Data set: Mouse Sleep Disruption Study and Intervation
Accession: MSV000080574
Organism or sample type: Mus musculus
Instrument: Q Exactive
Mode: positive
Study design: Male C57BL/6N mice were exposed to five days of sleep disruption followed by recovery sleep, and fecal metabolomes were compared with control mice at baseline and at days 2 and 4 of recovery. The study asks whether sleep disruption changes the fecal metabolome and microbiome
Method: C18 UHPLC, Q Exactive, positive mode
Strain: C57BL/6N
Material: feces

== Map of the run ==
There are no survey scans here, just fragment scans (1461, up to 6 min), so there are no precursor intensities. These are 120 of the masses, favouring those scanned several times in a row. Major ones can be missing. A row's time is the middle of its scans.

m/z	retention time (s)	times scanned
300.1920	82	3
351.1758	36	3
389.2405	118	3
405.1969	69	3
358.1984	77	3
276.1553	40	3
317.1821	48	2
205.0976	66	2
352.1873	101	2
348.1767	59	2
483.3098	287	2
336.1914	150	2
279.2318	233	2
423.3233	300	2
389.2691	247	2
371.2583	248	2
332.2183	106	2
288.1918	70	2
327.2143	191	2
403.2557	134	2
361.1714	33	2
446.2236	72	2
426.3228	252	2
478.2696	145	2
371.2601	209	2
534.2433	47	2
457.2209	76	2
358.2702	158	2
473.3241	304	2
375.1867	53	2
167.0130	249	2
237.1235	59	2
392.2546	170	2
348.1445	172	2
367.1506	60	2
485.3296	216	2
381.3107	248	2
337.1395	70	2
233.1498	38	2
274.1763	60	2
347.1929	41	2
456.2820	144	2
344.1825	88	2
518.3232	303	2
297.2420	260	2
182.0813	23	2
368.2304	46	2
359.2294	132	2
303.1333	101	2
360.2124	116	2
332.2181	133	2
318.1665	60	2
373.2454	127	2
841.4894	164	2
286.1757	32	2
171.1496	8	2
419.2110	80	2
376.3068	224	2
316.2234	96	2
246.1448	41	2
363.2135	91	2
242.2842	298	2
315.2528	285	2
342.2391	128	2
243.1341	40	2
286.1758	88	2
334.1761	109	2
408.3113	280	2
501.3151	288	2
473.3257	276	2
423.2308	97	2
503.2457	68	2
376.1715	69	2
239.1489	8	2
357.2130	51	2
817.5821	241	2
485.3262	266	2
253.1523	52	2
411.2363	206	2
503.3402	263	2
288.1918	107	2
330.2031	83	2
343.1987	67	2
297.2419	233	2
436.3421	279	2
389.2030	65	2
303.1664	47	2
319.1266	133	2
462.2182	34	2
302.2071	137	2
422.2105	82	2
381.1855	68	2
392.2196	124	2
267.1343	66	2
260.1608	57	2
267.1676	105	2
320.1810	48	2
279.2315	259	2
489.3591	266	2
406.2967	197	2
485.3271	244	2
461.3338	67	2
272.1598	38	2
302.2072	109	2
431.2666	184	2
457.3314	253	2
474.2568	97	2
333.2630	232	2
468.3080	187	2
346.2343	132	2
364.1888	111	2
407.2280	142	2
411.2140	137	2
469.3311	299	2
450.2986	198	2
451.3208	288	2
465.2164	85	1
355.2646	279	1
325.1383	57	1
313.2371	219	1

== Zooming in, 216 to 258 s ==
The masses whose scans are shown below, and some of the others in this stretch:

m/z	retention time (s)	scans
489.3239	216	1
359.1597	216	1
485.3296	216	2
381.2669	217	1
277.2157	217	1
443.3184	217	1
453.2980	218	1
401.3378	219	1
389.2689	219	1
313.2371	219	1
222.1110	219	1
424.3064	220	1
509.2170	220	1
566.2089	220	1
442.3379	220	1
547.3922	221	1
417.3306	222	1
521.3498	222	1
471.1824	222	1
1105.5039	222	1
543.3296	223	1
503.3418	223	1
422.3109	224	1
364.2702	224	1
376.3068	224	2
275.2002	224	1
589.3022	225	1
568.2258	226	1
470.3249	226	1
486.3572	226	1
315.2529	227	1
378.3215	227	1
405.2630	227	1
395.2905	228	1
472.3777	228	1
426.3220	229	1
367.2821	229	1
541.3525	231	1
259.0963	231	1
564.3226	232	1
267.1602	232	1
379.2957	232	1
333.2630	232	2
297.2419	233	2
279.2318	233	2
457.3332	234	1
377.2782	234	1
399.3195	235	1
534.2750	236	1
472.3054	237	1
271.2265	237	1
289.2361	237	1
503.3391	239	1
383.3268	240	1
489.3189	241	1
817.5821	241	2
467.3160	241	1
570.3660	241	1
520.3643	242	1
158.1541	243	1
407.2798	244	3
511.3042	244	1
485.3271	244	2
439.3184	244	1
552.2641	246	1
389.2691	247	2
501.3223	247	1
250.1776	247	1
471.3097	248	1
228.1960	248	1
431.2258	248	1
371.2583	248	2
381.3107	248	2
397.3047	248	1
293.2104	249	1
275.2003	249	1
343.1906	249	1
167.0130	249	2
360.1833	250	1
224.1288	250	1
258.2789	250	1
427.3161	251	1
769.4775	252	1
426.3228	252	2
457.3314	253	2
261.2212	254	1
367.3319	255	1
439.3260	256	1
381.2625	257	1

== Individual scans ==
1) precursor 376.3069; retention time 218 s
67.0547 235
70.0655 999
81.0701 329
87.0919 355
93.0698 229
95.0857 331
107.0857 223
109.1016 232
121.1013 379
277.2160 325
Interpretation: Ion formula probably C20H42NO5+. Another ion of the same compound would help confirm this.
Peak formulas, by exact mass: m/z 67.0547 C5H7+; m/z 81.0701 C6H9+; m/z 93.0698 C7H9+; m/z 95.0857 C7H11+; m/z 107.0857 C8H11+; m/z 109.1016 C8H13+; m/z 121.1013 C9H13+; m/z 277.2160 C18H29O2+

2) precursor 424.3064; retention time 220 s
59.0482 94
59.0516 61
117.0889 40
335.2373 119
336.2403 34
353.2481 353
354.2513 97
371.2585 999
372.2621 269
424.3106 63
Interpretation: Likely 3-Dehydrocholic acid, CC(CCC(=O)O)C1CCC2C3C(O)CC4CC(=O)CCC4(C)C3CC(O)C12C or a close isomer (C24H38O5, [M+NH4]+). Class: Steroids and steroid derivatives.
Possible structures for C24H38O5 [M+NH4]+ (probability): 0.39 3-Dehydrocholic acid, CC(CCC(=O)O)C1CCC2C3C(O)CC4CC(=O)CCC4(C)C3CC(O)C12C; 0.61 other
Peak formulas, by exact mass: m/z 59.0482 C3H7O+; m/z 335.2373 C24H31O+; m/z 353.2481 C24H33O2+; m/z 371.2585 C24H35O3+ (loss of 2 H2O + NH3); m/z 424.3106 C24H42NO5+ precursor

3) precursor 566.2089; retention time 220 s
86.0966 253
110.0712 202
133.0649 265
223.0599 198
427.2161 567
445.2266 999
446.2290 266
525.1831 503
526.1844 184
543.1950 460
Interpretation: Fragments with one fitting formula: 86.0966 C5H12N+. Commonly read as 86.0966 (leucine or isoleucine immonium), though other structures fit.

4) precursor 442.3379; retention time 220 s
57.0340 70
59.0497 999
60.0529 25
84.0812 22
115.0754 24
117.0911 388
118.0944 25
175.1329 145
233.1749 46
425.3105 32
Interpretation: Likely PPG (7), CC(O)COC(C)COC(C)COC(C)COC(C)COC(C)COC(C)CO (C21H44O8, [M+NH4]+). Class: Organooxygen compounds.
Possible structures for C21H44O8 [M+NH4]+ (probability): 0.86 PPG (7), CC(O)COC(C)COC(C)COC(C)COC(C)COC(C)COC(C)CO; 0.03 CC(O)COCC(C)OCC(C)OCC(C)OCC(C)OCC(C)OCC(C)O; 0.11 other
Peak formulas, by exact mass: m/z 57.0340 C3H5O+; m/z 59.0497 C3H7O+; m/z 117.0911 C6H13O2+; m/z 175.1329 C9H19O3+; m/z 233.1749 C12H25O4+

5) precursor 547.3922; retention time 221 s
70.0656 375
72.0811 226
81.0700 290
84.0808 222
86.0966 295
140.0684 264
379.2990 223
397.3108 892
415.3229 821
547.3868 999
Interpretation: Fragments with one fitting formula: 86.0966 C5H12N+, 84.0808 C5H10N+, 81.0700 C6H9+, 72.0811 C4H10N+, 70.0656 C4H8N+. Commonly read as 86.0966 (leucine or isoleucine immonium), 84.0808 (lysine or pipecolate immonium), 70.0656 (proline immonium), though other structures fit.

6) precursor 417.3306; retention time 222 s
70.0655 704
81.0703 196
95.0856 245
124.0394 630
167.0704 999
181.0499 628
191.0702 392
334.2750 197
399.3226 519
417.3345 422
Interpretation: Ion formula probably C22H45N2O5+.
Possible structures for C22H44N2O5 [M+H]+ (probability): 0.11 CCNCC(O)(CCC(CO)CCCCCCC1CCC(O)C(C)N1)CC(=O)O; 0.89 other
Peak formulas, by exact mass: m/z 70.0655 C4H8N+; m/z 81.0703 C6H9+; m/z 95.0856 C7H11+; m/z 124.0394 C6H6NO2+; m/z 167.0704 C9H11O3+; m/z 181.0499 C9H9O4+; m/z 191.0702 C11H11O3+; m/z 334.2750 C21H36NO2+; m/z 399.3226 C22H43N2O4+ (loss of H2O); m/z 417.3345 C22H45N2O5+ precursor

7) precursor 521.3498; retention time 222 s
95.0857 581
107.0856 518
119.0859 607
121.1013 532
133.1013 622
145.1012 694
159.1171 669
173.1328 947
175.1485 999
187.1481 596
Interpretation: C30H49O7+; most likely C30H48O7 as [M+H]+. No structure assigned.
Peak formulas, by exact mass: m/z 95.0857 C7H11+; m/z 107.0856 C8H11+; m/z 119.0859 C9H11+; m/z 121.1013 C9H13+; m/z 133.1013 C10H13+; m/z 145.1012 C11H13+; m/z 159.1171 C12H15+; m/z 173.1328 C13H17+; m/z 175.1485 C13H19+; m/z 187.1481 C14H19+

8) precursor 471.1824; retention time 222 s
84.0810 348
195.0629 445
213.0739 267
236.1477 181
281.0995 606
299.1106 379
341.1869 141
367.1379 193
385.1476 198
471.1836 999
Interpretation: Likely metal adduct ion.

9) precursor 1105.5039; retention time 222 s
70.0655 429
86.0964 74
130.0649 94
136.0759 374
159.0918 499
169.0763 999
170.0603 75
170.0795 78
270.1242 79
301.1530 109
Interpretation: Ion formula probably C55H69N12O13+. A better scan would help confirm this.
Peak formulas, by exact mass: m/z 70.0655 C4H8N+; m/z 86.0964 C5H12N+; m/z 130.0649 C9H8N+; m/z 136.0759 C8H10NO+; m/z 159.0918 C10H11N2+; m/z 169.0763 C11H9N2+; m/z 170.0603 C11H8NO+; m/z 270.1242 C15H16N3O2+

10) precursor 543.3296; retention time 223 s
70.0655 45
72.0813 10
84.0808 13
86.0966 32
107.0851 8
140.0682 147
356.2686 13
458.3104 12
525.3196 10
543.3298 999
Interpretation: Appears at about the same time as scan 7, and together they fit one molecule, C30H48O7, as [M+H]+ there and [M+Na]+ here. From this scan alone: Fragments with one fitting formula: 107.0851 C8H11+, 86.0966 C5H12N+, 84.0808 C5H10N+, 72.0813 C4H10N+, 70.0655 C4H8N+. Commonly read as 86.0966 (leucine or isoleucine immonium), 70.0655 (proline immonium), though other structures fit.

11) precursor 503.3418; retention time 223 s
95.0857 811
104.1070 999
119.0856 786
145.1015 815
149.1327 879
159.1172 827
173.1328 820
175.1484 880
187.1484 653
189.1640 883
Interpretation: Appears at about the same time as scan 7, and the two masses fit one molecule, C30H48O7, as [M+H]+ there and [M+H-H2O]+ here. Without that clue: Fragments with one fitting formula: 173.1328 C13H17+, 159.1172 C12H15+, 149.1327 C11H17+, 145.1015 C11H13+, 119.0856 C9H11+, 104.1070 C5H14NO+, 95.0857 C7H11+. Commonly read as 104.1070 (choline), though other structures fit.

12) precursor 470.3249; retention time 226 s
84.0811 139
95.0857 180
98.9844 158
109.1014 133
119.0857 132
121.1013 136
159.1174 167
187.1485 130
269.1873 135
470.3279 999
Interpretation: Composition C29H44NO4+; not identified further. A better scan would help confirm this.
Peak formulas, by exact mass: m/z 84.0811 C5H10N+; m/z 95.0857 C7H11+; m/z 109.1014 C8H13+; m/z 119.0857 C9H11+; m/z 121.1013 C9H13+; m/z 159.1174 C12H15+; m/z 187.1485 C14H19+; m/z 470.3279 C29H44NO4+ precursor

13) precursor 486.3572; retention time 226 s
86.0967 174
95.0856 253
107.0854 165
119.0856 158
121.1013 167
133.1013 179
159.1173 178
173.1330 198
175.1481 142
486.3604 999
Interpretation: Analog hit: Ile-CDCA | CCC(C)C(NC(=O)CCC(C)C1CCC2C3C(O)CC4CC(O)CCC4(C)C3CCC12C)C(=O)O | [M+H-2H2O]+ | delta +15.9949 | +O. Ion formula C30H48NO4+. The link is tentative.
Peak formulas, by exact mass: m/z 86.0967 C5H12N+; m/z 95.0856 C7H11+; m/z 107.0854 C8H11+; m/z 119.0856 C9H11+; m/z 121.1013 C9H13+; m/z 133.1013 C10H13+; m/z 159.1173 C12H15+; m/z 173.1330 C13H17+; m/z 175.1481 C13H19+; m/z 486.3604 C30H48NO4+ precursor

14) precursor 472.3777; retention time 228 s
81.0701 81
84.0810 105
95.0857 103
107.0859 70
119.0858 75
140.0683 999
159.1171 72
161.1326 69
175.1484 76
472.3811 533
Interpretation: Fragments with one fitting formula: 161.1326 C12H17+, 159.1171 C12H15+, 119.0858 C9H11+, 107.0859 C8H11+, 95.0857 C7H11+, 84.0810 C5H10N+, 81.0701 C6H9+.

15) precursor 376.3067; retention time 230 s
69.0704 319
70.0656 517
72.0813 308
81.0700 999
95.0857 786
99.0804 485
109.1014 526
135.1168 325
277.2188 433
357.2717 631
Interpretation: Ion formula probably C20H42NO5+.
Peak formulas, by exact mass: m/z 69.0704 C5H9+; m/z 81.0700 C6H9+; m/z 95.0857 C7H11+; m/z 99.0804 C6H11O+; m/z 109.1014 C8H13+; m/z 135.1168 C10H15+

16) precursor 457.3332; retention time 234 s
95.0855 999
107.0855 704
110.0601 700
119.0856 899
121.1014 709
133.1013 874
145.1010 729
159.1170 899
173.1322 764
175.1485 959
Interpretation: Fragments with one fitting formula: 173.1322 C13H17+, 159.1170 C12H15+, 145.1010 C11H13+, 133.1013 C10H13+, 121.1014 C9H13+, 119.0856 C9H11+, 107.0855 C8H11+, 95.0855 C7H11+.

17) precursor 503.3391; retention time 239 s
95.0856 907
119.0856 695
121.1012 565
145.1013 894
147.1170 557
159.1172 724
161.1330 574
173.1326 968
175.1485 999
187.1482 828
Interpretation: Formula C30H46O6, ion [M+H]+. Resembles ilexgeninA (C12CC=C3C4C(C(=O)O)(CCC(C)C4(C)O)CCC3(C)C1(C)CCC1C2(C)CCC(O)C1(C)C(=O)O) but not peak for peak; possibly an isomer. Class: Lipids and lipid-like molecules / Prenol lipids.
Peak formulas, by exact mass: m/z 95.0856 C7H11+; m/z 119.0856 C9H11+; m/z 121.1012 C9H13+; m/z 145.1013 C11H13+; m/z 147.1170 C11H15+; m/z 159.1172 C12H15+; m/z 161.1330 C12H17+; m/z 173.1326 C13H17+; m/z 175.1485 C13H19+; m/z 187.1482 C14H19+

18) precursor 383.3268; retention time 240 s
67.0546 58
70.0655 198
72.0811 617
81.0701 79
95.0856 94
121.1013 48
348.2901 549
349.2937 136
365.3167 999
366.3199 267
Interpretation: C22H43N2O3+; most likely C22H42N2O3 as [M+H]+. No structure assigned.
Peak formulas, by exact mass: m/z 67.0546 C5H7+; m/z 70.0655 C4H8N+; m/z 72.0811 C4H10N+; m/z 81.0701 C6H9+; m/z 95.0856 C7H11+; m/z 121.1013 C9H13+; m/z 348.2901 C22H38NO2+ (loss of H2O + NH3); m/z 365.3167 C22H41N2O2+ (loss of H2O)

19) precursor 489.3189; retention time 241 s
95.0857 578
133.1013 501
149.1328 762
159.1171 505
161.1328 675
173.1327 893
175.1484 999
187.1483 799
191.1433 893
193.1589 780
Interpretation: C29H45O6+; most likely C29H44O6 as [M+H]+. No structure assigned.
Possible structures for C29H44O6 [M+H]+ (probability): 0.16 CC1(C)CCC2(C(=O)O)CCC3=C(CCC4C3(C)CCC3C4(C)CC(O)C(O)C3(C)C(=O)O)C2C1; 0.84 other
Peak formulas, by exact mass: m/z 95.0857 C7H11+; m/z 133.1013 C10H13+; m/z 149.1328 C11H17+; m/z 159.1171 C12H15+; m/z 161.1328 C12H17+; m/z 173.1327 C13H17+; m/z 175.1484 C13H19+; m/z 187.1483 C14H19+; m/z 191.1433 C13H19O+; m/z 193.1589 C13H21O+

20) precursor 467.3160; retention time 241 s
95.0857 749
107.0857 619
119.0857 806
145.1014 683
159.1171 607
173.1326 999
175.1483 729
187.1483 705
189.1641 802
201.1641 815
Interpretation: Elutes with scan 17, and the two masses fit one molecule, C30H46O6, as [M+H]+ there and [M+H-2H2O]+ here. That would make the ion C30H43O4+.
Peak formulas, by exact mass: m/z 95.0857 C7H11+; m/z 107.0857 C8H11+; m/z 119.0857 C9H11+; m/z 145.1014 C11H13+; m/z 159.1171 C12H15+; m/z 173.1326 C13H17+; m/z 175.1483 C13H19+; m/z 187.1483 C14H19+; m/z 189.1641 C14H21+; m/z 201.1641 C15H21+

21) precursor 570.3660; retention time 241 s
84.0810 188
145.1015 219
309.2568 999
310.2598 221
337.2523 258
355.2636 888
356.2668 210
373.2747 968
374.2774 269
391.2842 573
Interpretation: C30H52NO9+; most likely C30H48O9 as [M+NH4]+. No structure assigned. Class: Steroids and steroid derivatives.
Peak formulas, by exact mass: m/z 145.1015 C11H13+; m/z 309.2568 C23H33+; m/z 373.2747 C24H37O3+; m/z 391.2842 C24H39O4+

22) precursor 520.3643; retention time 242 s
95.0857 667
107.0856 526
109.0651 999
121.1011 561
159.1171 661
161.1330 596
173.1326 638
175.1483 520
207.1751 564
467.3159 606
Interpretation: Elutes with scan 17, and the two masses fit one molecule, C30H46O6, as [M+H]+ there and [M+NH4]+ here. The ion is then C30H50NO6+.
Possible structures for C30H46O6 [M+NH4]+ (probability): 0.11 ilexgeninA, CC1CCC2(C(=O)O)CCC3(C)C(=CCC4C5(C)CCC(O)C(C)(C(=O)O)C5CCC43C)C2C1(C)O; 0.07 1-Hydroxy-2-oxopomolic acid, CC1CCC2(C(=O)O)CCC3(C)C(=CCC4C5(C)C(O)C(=O)C(O)C(C)(C)C5CCC43C)C2C1(C)O; 0.82 other
Peak formulas, by exact mass: m/z 95.0857 C7H11+; m/z 107.0856 C8H11+; m/z 109.0651 C7H9O+; m/z 121.1011 C9H13+; m/z 159.1171 C12H15+; m/z 161.1330 C12H17+; m/z 173.1326 C13H17+; m/z 175.1483 C13H19+; m/z 207.1751 C14H23O+; m/z 467.3159 C30H43O4+ (loss of 2 H2O + NH3)

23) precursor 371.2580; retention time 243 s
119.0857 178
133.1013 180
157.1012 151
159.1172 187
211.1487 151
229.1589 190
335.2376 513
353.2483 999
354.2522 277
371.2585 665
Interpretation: Composition C24H35O3+; not identified further. Class: Steroids and steroid derivatives.
Peak formulas, by exact mass: m/z 119.0857 C9H11+; m/z 133.1013 C10H13+; m/z 157.1012 C12H13+; m/z 159.1172 C12H15+; m/z 211.1487 C16H19+; m/z 229.1589 C16H21O+; m/z 335.2376 C24H31O+ (loss of 2 H2O); m/z 353.2483 C24H33O2+ (loss of H2O); m/z 371.2585 C24H35O3+ precursor

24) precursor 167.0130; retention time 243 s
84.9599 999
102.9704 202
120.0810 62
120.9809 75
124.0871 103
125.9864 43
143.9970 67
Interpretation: Likely inorganic or metal-containing ion.

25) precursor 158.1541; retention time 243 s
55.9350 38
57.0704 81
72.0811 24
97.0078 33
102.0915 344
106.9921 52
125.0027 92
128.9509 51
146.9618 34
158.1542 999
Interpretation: Composition C9H20NO+; not identified further.
Peak formulas, by exact mass: m/z 57.0704 C4H9+; m/z 72.0811 C4H10N+ (loss of C5H10O); m/z 102.0915 C5H12NO+ (loss of C4H8); m/z 158.1542 C9H20NO+ precursor

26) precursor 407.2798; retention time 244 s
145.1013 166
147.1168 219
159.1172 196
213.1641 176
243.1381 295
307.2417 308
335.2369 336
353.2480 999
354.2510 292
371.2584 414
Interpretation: 3-alpha-7-beta-12-keto, C24H38O5, [M+H]+, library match (level 2). SMILES C(CC(=O)O)C(C)C1CCC2C3C(O)CC4CC(O)CCC4(C)C3CC(=O)C12C. (Lipids and lipid-like molecules > Steroids and steroid derivatives).
Peak formulas, by exact mass: m/z 145.1013 C11H13+; m/z 147.1168 C11H15+; m/z 159.1172 C12H15+; m/z 213.1641 C16H21+; m/z 307.2417 C23H31+; m/z 335.2369 C24H31O+; m/z 353.2480 C24H33O2+ (loss of 3 H2O); m/z 371.2584 C24H35O3+ (loss of 2 H2O)

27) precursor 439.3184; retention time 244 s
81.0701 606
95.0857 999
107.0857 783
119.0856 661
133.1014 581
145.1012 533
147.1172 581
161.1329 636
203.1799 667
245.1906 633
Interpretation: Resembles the [M+H-H2O]+ spectrum of 3-Hydroxy-11-ursen-28,13-olide (CC1CCC23CCC4(C)C5(C)CCC6C(C)(C)C(O)CCC6(C)C5C=CC4(OC2=O)C3C1C, m/z 437.3414); the precursor differs by +O -CH2. Ion formula C29H43O3+. The scaffold is a hypothesis.
Peak formulas, by exact mass: m/z 81.0701 C6H9+; m/z 95.0857 C7H11+; m/z 107.0857 C8H11+; m/z 119.0856 C9H11+; m/z 133.1014 C10H13+; m/z 145.1012 C11H13+; m/z 147.1172 C11H15+; m/z 161.1329 C12H17+; m/z 203.1799 C15H23+; m/z 245.1906 C17H25O+

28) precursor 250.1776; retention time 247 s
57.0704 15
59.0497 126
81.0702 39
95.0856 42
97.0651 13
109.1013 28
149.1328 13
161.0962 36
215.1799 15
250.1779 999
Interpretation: [M+Na]+ of C13H25NO2; a weak lead is 13-aminotridec-8-enoic acid, NCCCCC=CCCCCCCC(=O)O or something close to it. Class: Fatty Acyls. Another ion of the same compound would help confirm this.
Peak formulas, by exact mass: m/z 57.0704 C4H9+; m/z 59.0497 C3H7O+; m/z 81.0702 C6H9+; m/z 95.0856 C7H11+; m/z 97.0651 C6H9O+; m/z 109.1013 C8H13+; m/z 149.1328 C11H17+; m/z 250.1779 C13H25NNaO2+ precursor

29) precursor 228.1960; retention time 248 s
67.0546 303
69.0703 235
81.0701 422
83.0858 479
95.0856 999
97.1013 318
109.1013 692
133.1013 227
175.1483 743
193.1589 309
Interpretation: Appears at about the same time as scan 28, and together they fit one molecule, C13H25NO2, as [M+Na]+ there and [M+H]+ here. That would make the ion C13H26NO2+.
Peak formulas, by exact mass: m/z 67.0546 C5H7+; m/z 69.0703 C5H9+; m/z 81.0701 C6H9+; m/z 83.0858 C6H11+; m/z 95.0856 C7H11+; m/z 97.1013 C7H13+; m/z 109.1013 C8H13+; m/z 133.1013 C10H13+; m/z 175.1483 C13H19+ (loss of 2 H2O + NH3); m/z 193.1589 C13H21O+ (loss of H2O + NH3)

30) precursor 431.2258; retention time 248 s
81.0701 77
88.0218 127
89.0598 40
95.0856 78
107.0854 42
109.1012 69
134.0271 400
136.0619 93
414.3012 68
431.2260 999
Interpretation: Fragments with one fitting formula: 109.1012 C8H13+, 107.0854 C8H11+, 95.0856 C7H11+, 89.0598 C4H9O2+, 81.0701 C6H9+.

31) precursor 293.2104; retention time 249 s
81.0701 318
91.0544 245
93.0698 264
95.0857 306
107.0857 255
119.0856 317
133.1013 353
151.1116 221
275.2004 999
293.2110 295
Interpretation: Composition C18H29O3+; not identified further. Class: Fatty Acyls.
Peak formulas, by exact mass: m/z 81.0701 C6H9+; m/z 91.0544 C7H7+; m/z 93.0698 C7H9+; m/z 95.0857 C7H11+; m/z 107.0857 C8H11+; m/z 119.0856 C9H11+; m/z 133.1013 C10H13+; m/z 151.1116 C10H15O+; m/z 275.2004 C18H27O2+ (loss of H2O); m/z 293.2110 C18H29O3+ precursor

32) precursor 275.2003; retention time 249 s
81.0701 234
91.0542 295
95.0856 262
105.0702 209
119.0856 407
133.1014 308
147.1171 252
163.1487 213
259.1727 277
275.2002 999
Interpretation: Composition C18H27O2+; not identified further. Class: Fatty Acyls.
Peak formulas, by exact mass: m/z 81.0701 C6H9+; m/z 91.0542 C7H7+; m/z 95.0856 C7H11+; m/z 105.0702 C8H9+; m/z 119.0856 C9H11+; m/z 133.1014 C10H13+; m/z 147.1171 C11H15+; m/z 163.1487 C12H19+; m/z 275.2002 C18H27O2+ precursor

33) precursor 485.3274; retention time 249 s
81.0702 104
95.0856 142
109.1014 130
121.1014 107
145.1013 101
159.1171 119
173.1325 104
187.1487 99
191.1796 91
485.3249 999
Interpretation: Comes out with scan 17, and the two masses fit one molecule, C30H46O6, as [M+H]+ there and [M+H-H2O]+ here. Without that clue: Fragments with one fitting formula: 173.1325 C13H17+, 159.1171 C12H15+, 145.1013 C11H13+, 121.1014 C9H13+, 109.1014 C8H13+, 95.0856 C7H11+, 81.0702 C6H9+.

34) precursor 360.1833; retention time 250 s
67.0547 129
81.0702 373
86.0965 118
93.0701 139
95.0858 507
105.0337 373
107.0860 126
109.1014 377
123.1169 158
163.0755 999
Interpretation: C20H26NO5+; most likely C20H22O5 as [M+NH4]+. No structure assigned. Class: Benzene and substituted derivatives.
Peak formulas, by exact mass: m/z 67.0547 C5H7+; m/z 81.0702 C6H9+; m/z 93.0701 C7H9+; m/z 95.0858 C7H11+; m/z 105.0337 C7H5O+; m/z 107.0860 C8H11+; m/z 109.1014 C8H13+; m/z 123.1169 C9H15+; m/z 163.0755 C10H11O2+

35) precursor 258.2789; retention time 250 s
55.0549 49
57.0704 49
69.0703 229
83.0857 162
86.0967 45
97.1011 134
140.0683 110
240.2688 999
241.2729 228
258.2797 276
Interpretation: C16H36NO+; most likely C16H35NO as [M+H]+. No structure assigned.
Possible structures for C16H35NO [M+H]+ (probability): 0.22 1-aminohexadecan-2-ol, CCCCCCCCCCCCCCC(O)CN; 0.03 CCCCCCCCCCCCC(O)CCCN (in silico); 0.75 other
Peak formulas, by exact mass: m/z 55.0549 C4H7+; m/z 57.0704 C4H9+; m/z 69.0703 C5H9+; m/z 83.0857 C6H11+; m/z 86.0967 C5H12N+; m/z 97.1011 C7H13+; m/z 240.2688 C16H34N+ (loss of H2O); m/z 258.2797 C16H36NO+ precursor

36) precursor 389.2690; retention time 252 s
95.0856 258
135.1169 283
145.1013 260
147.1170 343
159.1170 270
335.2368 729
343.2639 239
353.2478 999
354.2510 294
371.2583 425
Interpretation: Comes out with scan 26, and the two masses fit one molecule, C24H38O5, as [M+H]+ there and [M+H-H2O]+ here. The ion is then C24H37O4+.
Peak formulas, by exact mass: m/z 95.0856 C7H11+; m/z 135.1169 C10H15+; m/z 145.1013 C11H13+; m/z 147.1170 C11H15+; m/z 159.1170 C12H15+; m/z 335.2368 C24H31O+ (loss of 3 H2O); m/z 343.2639 C23H35O2+ (loss of CH2O2); m/z 353.2478 C24H33O2+ (loss of 2 H2O); m/z 371.2583 C24H35O3+ (loss of H2O)

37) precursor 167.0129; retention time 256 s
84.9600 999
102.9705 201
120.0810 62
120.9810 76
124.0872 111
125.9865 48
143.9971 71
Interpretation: Likely inorganic or metal-containing ion.

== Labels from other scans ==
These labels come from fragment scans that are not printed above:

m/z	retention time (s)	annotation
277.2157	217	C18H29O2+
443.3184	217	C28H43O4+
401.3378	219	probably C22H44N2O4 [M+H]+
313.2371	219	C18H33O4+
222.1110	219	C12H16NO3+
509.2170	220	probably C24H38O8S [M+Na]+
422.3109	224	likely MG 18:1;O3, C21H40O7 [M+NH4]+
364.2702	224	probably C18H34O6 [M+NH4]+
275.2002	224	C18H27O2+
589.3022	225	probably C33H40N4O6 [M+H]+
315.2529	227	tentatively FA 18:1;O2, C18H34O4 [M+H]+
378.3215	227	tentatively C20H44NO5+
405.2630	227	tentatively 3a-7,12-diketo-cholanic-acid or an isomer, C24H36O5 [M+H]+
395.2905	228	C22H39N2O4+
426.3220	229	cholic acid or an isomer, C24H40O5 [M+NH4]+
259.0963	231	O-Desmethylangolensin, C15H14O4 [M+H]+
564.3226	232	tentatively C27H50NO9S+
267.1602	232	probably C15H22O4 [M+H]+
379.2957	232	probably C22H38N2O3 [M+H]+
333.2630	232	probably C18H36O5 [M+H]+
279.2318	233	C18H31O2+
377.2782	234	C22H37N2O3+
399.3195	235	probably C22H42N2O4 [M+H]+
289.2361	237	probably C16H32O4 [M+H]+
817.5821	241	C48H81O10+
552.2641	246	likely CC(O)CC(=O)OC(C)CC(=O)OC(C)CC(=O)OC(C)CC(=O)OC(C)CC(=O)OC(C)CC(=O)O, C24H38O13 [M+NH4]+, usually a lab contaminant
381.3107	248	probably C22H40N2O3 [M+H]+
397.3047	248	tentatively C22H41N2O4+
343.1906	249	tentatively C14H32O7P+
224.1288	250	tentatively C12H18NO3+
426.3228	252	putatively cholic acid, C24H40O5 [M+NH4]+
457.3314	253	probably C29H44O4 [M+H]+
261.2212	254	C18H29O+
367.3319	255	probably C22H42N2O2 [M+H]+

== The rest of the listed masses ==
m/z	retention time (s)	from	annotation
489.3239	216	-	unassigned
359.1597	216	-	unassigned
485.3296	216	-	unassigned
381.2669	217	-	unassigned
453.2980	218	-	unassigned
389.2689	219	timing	probably [M+H-H2O]+ of the molecule that gives 424.3064 (likely 3-Dehydrocholic acid or an isomer)
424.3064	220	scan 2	likely 3-Dehydrocholic acid or an isomer, C24H38O5 [M+NH4]+
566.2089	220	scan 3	unassigned
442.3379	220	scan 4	likely PPG (7), C21H44O8 [M+NH4]+, usually a lab contaminant
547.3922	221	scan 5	unassigned
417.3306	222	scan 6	tentatively C22H45N2O5+
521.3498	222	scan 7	probably C30H48O7 [M+H]+
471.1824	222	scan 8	probably a metal adduct ion
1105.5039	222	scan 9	tentatively C55H69N12O13+
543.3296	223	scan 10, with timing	probably [M+Na]+ of the molecule that gives 521.3498 (C30H48O7)
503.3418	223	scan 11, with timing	probably [M+H-H2O]+ of the molecule that gives 521.3498 (C30H48O7)
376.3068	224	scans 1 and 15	tentatively C20H42NO5+
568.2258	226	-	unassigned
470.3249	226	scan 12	probably C29H44NO4+
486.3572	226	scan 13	C30H48NO4+
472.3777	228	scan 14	unassigned
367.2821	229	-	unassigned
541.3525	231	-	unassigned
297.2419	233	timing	probably [M+H-2H2O]+ of the molecule that gives 333.2630 (C18H36O5)
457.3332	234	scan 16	unassigned
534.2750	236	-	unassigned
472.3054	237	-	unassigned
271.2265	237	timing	probably [M+H-H2O]+ of the molecule that gives 289.2361 (C16H32O4)
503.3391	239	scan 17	tentatively ilexgeninA or an isomer, C30H46O6 [M+H]+
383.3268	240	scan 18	probably C22H42N2O3 [M+H]+
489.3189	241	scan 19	probably C29H44O6 [M+H]+
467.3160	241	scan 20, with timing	probably [M+H-2H2O]+ of the molecule that gives 503.3391 (tentatively ilexgeninA or an isomer)
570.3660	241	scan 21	probably C30H48O9 [M+NH4]+
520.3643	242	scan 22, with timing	probably [M+NH4]+ of the molecule that gives 503.3391 (tentatively ilexgeninA or an isomer)
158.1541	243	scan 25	C9H20NO+
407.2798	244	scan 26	putatively 3-alpha-7-beta-12-keto, C24H38O5 [M+H]+
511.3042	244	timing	probably [M+Na]+ of the molecule that gives 489.3189 (C29H44O6)
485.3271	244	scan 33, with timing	probably [M+H-H2O]+ of the molecule that gives 503.3391 (tentatively ilexgeninA or an isomer)
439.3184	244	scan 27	C29H43O3+
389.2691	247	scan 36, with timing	probably [M+H-H2O]+ of the molecule that gives 407.2798 (putatively 3-alpha-7-beta-12-keto)
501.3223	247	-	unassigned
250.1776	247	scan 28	tentatively 13-aminotridec-8-enoic acid or an isomer, C13H25NO2 [M+Na]+
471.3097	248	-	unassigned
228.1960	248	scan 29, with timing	probably [M+H]+ of the molecule that gives 250.1776 (tentatively 13-aminotridec-8-enoic acid or an isomer)
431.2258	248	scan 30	unassigned
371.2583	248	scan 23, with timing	probably [M+H-2H2O]+ of the molecule that gives 407.2798 (putatively 3-alpha-7-beta-12-keto)
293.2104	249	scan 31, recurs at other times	C18H29O3+ (perhaps background, or a peak's tail)
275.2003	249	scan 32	C18H27O2+
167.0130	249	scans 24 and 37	probably an inorganic or metal-containing ion
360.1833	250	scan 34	probably C20H22O5 [M+NH4]+
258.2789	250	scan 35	probably C16H35NO [M+H]+
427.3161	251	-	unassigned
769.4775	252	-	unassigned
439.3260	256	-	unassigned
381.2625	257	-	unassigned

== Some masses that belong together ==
- At 220 s, 2 masses probably come from one molecule, likely 3-Dehydrocholic acid or an isomer (C24H38O5): 424.3064 [M+NH4]+ and 389.2689 [M+H-H2O]+.
- At 222 s, 3 masses probably come from one molecule, C30H48O7: 521.3498 [M+H]+, 543.3296 [M+Na]+ and 503.3418 [M+H-H2O]+.
- At 232 s, 2 masses probably come from one molecule, C18H36O5: 333.2630 [M+H]+ and 297.2419 [M+H-2H2O]+.
- At 237 s, 2 masses probably come from one molecule, C16H32O4: 289.2361 [M+H]+ and 271.2265 [M+H-H2O]+.
- At 239 s, 4 masses probably come from one molecule, tentatively ilexgeninA or an isomer (C30H46O6): 503.3391 [M+H]+, 520.3643 [M+NH4]+, 485.3271 [M+H-H2O]+ and 467.3160 [M+H-2H2O]+.
- At 241 s, 2 masses probably come from one molecule, C29H44O6: 489.3189 [M+H]+ and 511.3042 [M+Na]+.
- At 244 s, 3 masses probably come from one molecule, putatively 3-alpha-7-beta-12-keto (C24H38O5): 407.2798 [M+H]+, 389.2691 [M+H-H2O]+ and 371.2583 [M+H-2H2O]+.
- At 247 s, 2 masses probably come from one molecule, tentatively 13-aminotridec-8-enoic acid or an isomer (C13H25NO2): 250.1776 [M+Na]+ and 228.1960 [M+H]+.